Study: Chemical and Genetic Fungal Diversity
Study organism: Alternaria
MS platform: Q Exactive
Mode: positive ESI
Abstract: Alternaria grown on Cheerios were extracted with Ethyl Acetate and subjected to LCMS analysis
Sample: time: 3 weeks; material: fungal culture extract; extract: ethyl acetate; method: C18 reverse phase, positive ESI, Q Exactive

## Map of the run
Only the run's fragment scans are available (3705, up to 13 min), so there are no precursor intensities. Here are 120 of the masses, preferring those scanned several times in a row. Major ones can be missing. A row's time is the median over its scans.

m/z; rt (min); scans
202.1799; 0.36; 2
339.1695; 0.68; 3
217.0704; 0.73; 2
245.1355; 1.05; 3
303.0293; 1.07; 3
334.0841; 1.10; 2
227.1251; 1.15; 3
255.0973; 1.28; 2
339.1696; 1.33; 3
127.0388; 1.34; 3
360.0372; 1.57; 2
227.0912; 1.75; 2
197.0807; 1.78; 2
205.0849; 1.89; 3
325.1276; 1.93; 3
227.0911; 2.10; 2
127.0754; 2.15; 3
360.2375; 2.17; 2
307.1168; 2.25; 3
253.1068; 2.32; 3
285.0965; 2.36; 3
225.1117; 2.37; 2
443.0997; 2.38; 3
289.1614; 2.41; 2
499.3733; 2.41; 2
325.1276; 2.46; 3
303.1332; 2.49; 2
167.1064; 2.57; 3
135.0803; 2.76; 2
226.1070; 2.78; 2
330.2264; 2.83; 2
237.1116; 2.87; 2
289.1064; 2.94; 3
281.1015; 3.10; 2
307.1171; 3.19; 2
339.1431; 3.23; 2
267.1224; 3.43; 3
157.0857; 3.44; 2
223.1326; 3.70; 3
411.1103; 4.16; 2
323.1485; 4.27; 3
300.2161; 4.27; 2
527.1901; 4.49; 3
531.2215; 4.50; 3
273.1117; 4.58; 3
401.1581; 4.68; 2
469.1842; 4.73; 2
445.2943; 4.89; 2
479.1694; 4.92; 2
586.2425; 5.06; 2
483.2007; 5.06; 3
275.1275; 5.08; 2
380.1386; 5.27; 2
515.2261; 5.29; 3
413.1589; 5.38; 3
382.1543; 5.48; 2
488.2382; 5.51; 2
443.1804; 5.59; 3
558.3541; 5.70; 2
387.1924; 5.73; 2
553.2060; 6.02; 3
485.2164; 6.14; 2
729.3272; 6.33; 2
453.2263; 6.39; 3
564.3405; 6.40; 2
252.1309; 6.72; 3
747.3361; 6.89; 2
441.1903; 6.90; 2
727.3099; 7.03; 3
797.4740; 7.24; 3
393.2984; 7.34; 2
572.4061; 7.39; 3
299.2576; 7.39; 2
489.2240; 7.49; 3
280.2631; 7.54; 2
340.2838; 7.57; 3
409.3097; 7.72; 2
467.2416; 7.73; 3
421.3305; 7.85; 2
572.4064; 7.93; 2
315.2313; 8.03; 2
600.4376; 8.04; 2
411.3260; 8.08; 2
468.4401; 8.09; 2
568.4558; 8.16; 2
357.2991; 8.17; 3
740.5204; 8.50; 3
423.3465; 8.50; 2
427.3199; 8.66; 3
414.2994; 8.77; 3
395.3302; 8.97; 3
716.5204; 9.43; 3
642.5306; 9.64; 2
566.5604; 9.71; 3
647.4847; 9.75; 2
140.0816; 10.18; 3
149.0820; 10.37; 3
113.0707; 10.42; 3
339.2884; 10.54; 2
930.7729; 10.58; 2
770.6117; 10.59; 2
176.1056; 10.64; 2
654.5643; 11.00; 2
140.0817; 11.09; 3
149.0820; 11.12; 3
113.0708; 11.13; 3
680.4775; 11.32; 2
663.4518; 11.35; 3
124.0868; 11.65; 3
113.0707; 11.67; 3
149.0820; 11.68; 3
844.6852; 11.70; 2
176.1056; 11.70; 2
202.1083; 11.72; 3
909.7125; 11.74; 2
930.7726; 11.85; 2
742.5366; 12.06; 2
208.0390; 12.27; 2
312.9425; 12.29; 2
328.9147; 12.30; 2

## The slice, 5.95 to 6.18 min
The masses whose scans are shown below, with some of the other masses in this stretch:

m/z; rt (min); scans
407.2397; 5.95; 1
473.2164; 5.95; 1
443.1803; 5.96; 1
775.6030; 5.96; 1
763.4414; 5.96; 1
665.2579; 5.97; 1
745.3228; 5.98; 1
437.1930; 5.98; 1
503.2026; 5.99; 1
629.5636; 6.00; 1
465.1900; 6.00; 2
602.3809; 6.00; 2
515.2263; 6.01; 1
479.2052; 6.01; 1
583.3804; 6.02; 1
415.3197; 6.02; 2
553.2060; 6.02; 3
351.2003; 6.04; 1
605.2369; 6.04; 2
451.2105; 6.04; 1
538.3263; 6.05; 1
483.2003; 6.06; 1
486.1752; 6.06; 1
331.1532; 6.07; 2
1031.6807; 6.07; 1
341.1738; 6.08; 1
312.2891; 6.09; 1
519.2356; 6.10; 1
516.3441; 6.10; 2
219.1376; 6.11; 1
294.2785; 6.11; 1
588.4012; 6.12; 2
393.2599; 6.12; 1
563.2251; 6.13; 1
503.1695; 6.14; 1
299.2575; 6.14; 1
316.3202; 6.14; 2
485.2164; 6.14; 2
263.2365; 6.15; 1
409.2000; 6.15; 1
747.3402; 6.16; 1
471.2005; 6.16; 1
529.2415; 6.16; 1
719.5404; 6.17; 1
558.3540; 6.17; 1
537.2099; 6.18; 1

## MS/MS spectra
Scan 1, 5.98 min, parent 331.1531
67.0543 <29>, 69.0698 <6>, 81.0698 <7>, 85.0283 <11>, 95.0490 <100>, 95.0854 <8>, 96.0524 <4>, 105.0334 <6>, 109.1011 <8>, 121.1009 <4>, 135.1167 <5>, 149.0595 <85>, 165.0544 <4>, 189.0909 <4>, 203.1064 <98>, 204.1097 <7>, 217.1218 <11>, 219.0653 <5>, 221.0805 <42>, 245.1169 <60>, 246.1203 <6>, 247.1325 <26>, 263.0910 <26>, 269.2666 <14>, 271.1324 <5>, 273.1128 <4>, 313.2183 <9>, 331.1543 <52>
Assigned product ions: 245.1169 C15H17O3+, 221.0805 C12H13O4+, 203.1064 C13H15O2+, 149.0595 C9H9O2+, 95.0490 C6H7O+, 67.0543 C5H7+. Composition C19H23O5+; not identified further. Estimated probability 1.00.

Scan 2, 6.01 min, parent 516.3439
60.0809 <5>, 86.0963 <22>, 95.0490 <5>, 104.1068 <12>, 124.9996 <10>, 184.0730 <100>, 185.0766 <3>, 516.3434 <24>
Ion formula probably C27H51NO6P+. Estimated probability 0.82.
Possible structures for C27H51NO6P [M]+ (probability):
- 18% CIML B, CC1CCCCCCCCCCCCCC=CC(OP(=O)(O)OCC[N+](C)(C)C)C=CC=C(O)O1
- 82% none of these

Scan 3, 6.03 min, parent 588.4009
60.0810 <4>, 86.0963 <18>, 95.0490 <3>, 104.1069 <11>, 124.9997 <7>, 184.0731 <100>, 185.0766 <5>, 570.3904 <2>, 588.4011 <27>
lysophosphatidylcholine; LPC 23:3; C31H58NO7P; [M+H]+.

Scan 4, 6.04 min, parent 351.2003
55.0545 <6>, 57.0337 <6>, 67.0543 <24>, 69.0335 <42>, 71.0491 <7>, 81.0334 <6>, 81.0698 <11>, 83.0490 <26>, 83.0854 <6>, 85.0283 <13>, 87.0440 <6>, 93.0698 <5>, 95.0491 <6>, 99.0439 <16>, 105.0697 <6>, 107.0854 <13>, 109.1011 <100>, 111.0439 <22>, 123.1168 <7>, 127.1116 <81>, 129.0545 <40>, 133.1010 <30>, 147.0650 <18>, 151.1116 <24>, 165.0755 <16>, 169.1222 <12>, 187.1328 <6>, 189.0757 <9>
Likely formula C16H30O8 ([M+H]+, ion C16H31O8+). Estimated probability 0.78.

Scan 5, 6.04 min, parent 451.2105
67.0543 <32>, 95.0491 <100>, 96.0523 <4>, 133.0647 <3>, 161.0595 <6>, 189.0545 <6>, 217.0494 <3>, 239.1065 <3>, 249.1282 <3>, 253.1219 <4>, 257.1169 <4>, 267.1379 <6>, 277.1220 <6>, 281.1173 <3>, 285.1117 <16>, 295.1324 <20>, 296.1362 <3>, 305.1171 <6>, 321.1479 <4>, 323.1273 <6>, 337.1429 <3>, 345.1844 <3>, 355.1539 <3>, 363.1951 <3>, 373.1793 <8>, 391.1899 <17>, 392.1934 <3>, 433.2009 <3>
Fragment formulas: 295.1324 C19H19O3+, 95.0491 C6H7O+, 67.0543 C5H7+. Composition C27H31O6+; not identified further. Estimated probability 1.00.

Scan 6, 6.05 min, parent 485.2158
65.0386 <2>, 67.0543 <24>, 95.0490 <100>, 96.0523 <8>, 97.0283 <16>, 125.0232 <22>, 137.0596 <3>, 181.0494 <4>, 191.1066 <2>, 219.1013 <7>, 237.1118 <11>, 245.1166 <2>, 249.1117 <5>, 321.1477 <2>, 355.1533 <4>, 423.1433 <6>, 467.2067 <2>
Composition C27H33O8+; not identified further. Estimated probability 0.99.

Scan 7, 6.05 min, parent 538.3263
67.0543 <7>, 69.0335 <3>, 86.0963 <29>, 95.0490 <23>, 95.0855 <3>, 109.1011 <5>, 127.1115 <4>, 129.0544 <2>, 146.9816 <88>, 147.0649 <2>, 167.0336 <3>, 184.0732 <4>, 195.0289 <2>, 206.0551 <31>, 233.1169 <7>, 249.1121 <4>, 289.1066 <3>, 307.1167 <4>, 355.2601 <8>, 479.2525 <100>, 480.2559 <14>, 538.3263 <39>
Precursor loses C3H9N to 479.2525. Ion formula probably C27H50NNaO6P+. Another ion of the same compound would help confirm this. Estimated probability 0.77.

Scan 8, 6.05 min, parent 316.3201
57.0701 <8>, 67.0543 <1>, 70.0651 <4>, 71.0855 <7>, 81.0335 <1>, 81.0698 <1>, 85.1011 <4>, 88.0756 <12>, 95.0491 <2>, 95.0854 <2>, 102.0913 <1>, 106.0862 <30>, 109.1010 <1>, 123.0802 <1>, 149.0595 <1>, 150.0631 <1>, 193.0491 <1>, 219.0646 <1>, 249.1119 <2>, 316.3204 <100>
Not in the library, but it fragments like Lauryldiethanolamine (CCCCCCCCCCCCN(CCO)CCO) offset by +42.0470 = +C3H6. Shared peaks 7, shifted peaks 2. Ion C19H42NO2+, neutral C19H41NO2. The scaffold is a hypothesis.

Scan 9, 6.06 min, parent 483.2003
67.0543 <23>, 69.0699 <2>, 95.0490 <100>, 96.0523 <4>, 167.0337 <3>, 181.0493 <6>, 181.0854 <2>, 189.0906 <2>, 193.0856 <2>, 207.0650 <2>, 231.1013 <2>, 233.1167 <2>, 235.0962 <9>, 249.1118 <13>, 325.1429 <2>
Composition C27H31O8+; not identified further. Estimated probability 0.98.

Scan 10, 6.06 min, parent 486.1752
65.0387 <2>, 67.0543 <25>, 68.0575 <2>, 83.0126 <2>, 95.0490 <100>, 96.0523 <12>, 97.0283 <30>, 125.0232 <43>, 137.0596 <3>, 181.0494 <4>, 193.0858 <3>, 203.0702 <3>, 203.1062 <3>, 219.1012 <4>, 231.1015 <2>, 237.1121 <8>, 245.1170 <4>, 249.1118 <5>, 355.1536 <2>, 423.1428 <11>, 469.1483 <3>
Fragment formulas: 423.1428 C24H23O7+, 237.1121 C13H17O4+, 125.0232 C6H5O3+, 97.0283 C5H5O2+, 95.0490 C6H7O+, 67.0543 C5H7+. Likely formula C25H24O9 ([M+NH4]+, ion C25H28NO9+). Estimated probability 0.98.

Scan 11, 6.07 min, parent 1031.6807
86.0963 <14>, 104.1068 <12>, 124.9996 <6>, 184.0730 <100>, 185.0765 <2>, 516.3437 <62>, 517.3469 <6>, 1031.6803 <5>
Possibly a dimer of the ion at 516.3437. Small ions: 104.1068 C5H14NO+, 86.0963 C5H12N+. No confident formula. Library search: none.

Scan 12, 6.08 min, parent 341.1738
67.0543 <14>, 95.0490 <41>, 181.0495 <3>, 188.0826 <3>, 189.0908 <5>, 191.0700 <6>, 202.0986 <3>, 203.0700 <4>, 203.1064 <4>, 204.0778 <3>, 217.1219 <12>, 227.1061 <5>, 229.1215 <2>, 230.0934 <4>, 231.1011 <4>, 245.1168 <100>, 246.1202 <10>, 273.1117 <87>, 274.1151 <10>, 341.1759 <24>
Ion formula probably C21H25O4+. Estimated probability 0.75.

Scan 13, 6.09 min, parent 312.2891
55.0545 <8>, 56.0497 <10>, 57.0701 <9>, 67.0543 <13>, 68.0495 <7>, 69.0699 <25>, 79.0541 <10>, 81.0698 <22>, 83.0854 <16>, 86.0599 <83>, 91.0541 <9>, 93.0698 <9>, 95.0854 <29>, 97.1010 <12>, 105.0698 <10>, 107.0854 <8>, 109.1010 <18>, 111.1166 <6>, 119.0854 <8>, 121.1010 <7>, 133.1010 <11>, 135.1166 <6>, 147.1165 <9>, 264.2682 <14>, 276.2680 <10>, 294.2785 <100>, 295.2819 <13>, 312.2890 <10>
Precursor loses H2O to 294.2785. Fragment formulas: 294.2785 C19H36NO+, 109.1010 C8H13+, 95.0854 C7H11+, 86.0599 C4H8NO+, 81.0698 C6H9+, 69.0699 C5H9+. Tentatively the lipid SPB 19:2;O2 (C19H37NO2, [M+H]+). Estimated probability 0.88.

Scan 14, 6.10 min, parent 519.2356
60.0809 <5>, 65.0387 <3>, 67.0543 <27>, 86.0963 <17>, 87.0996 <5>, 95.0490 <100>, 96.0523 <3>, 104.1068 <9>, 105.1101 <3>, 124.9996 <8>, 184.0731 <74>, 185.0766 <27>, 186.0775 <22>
Small ions: 104.1068 C5H14NO+, 95.0490 C6H7O+, 86.0963 C5H12N+, 67.0543 C5H7+, 60.0809 C3H10N+. No confident formula. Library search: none.

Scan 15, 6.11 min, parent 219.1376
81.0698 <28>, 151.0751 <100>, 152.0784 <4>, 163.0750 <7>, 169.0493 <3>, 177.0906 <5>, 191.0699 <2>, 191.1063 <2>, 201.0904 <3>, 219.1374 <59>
Composition C14H19O2+; not identified further. Estimated probability 0.99.
Possible structures (probability):
- 12% Cc1cc2c(c(C)c1O)CCC1(CCC1)O2 as [M+H]+
- 11% 2-(2-hydroxyethyl)-2,5,8-trimethyl-3,4-dihydrochromen-6-ol, Cc1cc(O)c(C)c2c1OC(C)(CCO)CC2 as [M+H-H2O]+
- 6% 2-(2-hydroxyethyl)-2,5,7-trimethyl-3,4-dihydrochromen-6-ol, Cc1cc2c(c(C)c1O)CCC(C)(CCO)O2 as [M+H-H2O]+
- 5% Cc1c(O)cc2c(c1C)OC1(CCC1)CC2 as [M+H]+
- 3% 2-(2-hydroxyethyl)-2,7,8-trimethyl-3,4-dihydrochromen-6-ol, Cc1c(O)cc2c(c1C)OC(C)(CCO)CC2 as [M+H-H2O]+
- 63% none of these

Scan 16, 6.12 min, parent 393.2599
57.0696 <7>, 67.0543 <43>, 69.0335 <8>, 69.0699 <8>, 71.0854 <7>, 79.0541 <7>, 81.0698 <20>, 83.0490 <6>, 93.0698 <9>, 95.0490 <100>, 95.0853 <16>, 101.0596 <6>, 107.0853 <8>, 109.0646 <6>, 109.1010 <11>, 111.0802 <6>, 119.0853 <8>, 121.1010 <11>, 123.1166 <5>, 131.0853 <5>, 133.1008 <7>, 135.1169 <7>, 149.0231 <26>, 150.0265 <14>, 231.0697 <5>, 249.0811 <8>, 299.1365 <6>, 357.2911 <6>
Likely formula C21H38O5 ([M+Na]+, ion C21H38NaO5+). A better scan would help confirm this. Estimated probability 0.70.

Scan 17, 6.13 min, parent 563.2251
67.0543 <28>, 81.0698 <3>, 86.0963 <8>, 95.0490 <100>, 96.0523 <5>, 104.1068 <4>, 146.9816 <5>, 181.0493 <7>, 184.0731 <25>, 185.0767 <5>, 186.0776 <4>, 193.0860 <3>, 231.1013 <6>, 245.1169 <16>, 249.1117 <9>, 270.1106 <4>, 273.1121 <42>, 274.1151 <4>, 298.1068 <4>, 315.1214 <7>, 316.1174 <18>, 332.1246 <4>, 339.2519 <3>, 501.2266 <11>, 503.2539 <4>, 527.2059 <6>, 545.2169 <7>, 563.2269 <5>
Small ions: 95.0490 C6H7O+, 86.0963 C5H12N+, 67.0543 C5H7+. Tentative formulas, best first: C31H32N4NaO5+, score 0.08. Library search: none.

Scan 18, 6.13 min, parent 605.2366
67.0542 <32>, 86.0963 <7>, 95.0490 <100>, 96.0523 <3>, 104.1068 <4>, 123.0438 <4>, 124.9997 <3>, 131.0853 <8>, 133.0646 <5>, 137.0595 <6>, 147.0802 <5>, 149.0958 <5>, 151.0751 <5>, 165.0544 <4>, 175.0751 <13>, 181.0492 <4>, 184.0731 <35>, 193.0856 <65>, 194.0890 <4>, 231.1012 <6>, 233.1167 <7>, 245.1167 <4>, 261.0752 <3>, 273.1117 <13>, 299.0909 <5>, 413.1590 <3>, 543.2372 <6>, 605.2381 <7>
Tentative formulas, best first: C34H37O10+, score 0.87. If right, neutral C34H36O10, [M+H]+. If C34H37O10+: assigned ions: 193.0856 C11H13O3+, 95.0490 C6H7O+. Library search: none.

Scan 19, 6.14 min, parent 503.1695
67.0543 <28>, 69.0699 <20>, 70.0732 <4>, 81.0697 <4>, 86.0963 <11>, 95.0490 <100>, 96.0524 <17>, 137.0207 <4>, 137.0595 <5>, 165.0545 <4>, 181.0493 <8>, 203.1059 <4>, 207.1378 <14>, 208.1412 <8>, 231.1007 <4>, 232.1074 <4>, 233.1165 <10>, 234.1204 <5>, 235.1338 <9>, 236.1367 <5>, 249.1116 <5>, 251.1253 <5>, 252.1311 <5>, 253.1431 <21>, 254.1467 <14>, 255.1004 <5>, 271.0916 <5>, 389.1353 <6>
Small ions: 95.0490 C6H7O+, 86.0963 C5H12N+, 69.0699 C5H9+, 67.0543 C5H7+. No confident formula. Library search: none.

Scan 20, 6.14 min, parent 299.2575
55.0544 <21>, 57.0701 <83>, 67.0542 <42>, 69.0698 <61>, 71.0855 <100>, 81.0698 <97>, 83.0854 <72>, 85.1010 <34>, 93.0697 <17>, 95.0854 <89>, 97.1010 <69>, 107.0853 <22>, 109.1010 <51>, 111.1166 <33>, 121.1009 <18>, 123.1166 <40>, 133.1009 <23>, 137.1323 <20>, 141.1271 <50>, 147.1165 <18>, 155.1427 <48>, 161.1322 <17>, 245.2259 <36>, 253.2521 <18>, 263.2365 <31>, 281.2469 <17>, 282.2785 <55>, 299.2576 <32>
Likely formula C18H34O3 ([M+H]+, ion C18H35O3+). Estimated probability 0.84.
Possible structures for C18H34O3 [M+H]+ (probability):
- 46% 9-Oxooctadecanoic acid, CCCCCCCCCC(=O)CCCCCCCC(=O)O
- 5% 10-Oxooctadecanoic acid, CCCCCCCCC(=O)CCCCCCCCC(=O)O
- 4% FA 18:1+1O, CCCCCCCCC1OC1CCCCCCCC(=O)O
- 45% none of these

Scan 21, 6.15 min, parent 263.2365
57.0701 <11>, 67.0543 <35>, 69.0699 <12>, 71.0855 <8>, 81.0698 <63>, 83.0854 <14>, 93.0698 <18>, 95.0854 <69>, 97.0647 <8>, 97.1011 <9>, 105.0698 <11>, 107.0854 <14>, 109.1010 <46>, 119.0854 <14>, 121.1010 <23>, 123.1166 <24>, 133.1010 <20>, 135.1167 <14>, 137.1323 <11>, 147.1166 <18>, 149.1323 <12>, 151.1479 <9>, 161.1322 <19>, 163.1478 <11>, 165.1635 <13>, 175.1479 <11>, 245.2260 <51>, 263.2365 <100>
Composition C18H31O+; not identified further. Estimated probability 1.00.

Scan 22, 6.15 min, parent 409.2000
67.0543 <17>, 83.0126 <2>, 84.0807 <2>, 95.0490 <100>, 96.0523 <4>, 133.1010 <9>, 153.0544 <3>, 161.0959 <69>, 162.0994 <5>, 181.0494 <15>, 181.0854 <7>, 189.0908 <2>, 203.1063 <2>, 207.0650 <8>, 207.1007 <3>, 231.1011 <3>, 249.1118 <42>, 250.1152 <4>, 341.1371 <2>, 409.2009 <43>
Ion formula probably C25H29O5+. A better scan would help confirm this. Estimated probability 0.88.

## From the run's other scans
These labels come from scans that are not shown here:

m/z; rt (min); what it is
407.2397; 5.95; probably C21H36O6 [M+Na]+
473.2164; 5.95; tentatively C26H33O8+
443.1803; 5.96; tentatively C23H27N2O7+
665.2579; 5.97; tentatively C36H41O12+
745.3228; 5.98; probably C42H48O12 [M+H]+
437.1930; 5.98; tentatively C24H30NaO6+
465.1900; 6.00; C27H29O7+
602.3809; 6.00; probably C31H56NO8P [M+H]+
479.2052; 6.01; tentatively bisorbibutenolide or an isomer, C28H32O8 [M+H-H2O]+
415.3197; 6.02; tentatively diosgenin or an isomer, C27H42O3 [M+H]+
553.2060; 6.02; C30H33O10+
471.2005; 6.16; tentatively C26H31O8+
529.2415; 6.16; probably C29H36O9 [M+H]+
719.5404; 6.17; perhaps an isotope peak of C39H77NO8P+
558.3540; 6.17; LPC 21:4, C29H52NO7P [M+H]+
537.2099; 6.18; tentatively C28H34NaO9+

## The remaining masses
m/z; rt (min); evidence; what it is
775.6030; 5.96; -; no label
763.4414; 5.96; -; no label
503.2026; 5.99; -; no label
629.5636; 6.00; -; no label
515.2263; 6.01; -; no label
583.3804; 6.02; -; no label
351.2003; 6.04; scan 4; probably C16H30O8 [M+H]+
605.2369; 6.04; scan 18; no label
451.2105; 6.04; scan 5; C27H31O6+
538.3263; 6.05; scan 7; tentatively C27H50NNaO6P+
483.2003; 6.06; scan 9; C27H31O8+
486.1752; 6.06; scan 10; probably C25H24O9 [M+NH4]+
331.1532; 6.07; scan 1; C19H23O5+
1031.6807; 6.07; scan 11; no label
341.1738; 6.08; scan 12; tentatively C21H25O4+
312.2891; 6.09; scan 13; tentatively SPB 19:2;O2, C19H37NO2 [M+H]+
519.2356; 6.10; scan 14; no label
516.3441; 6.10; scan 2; tentatively C27H51NO6P+
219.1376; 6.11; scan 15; C14H19O2+
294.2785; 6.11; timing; probably [M+H-H2O]+ of the molecule that gives 312.2891 (tentatively SPB 19:2;O2)
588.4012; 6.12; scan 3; LPC 23:3, C31H58NO7P [M+H]+
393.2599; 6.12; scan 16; probably C21H38O5 [M+Na]+
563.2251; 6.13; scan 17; no label
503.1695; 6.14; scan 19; no label
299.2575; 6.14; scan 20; probably C18H34O3 [M+H]+
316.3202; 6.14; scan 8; C19H42NO2+
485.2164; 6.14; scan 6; C27H33O8+
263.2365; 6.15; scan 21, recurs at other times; C18H31O+ (perhaps background, or a peak's tail)
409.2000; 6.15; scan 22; tentatively C25H29O5+
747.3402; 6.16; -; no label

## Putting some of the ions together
- At 6.09 min, 2 masses probably come from one molecule, tentatively SPB 19:2;O2 (C19H37NO2): 312.2891 [M+H]+ and 294.2785 [M+H-H2O]+.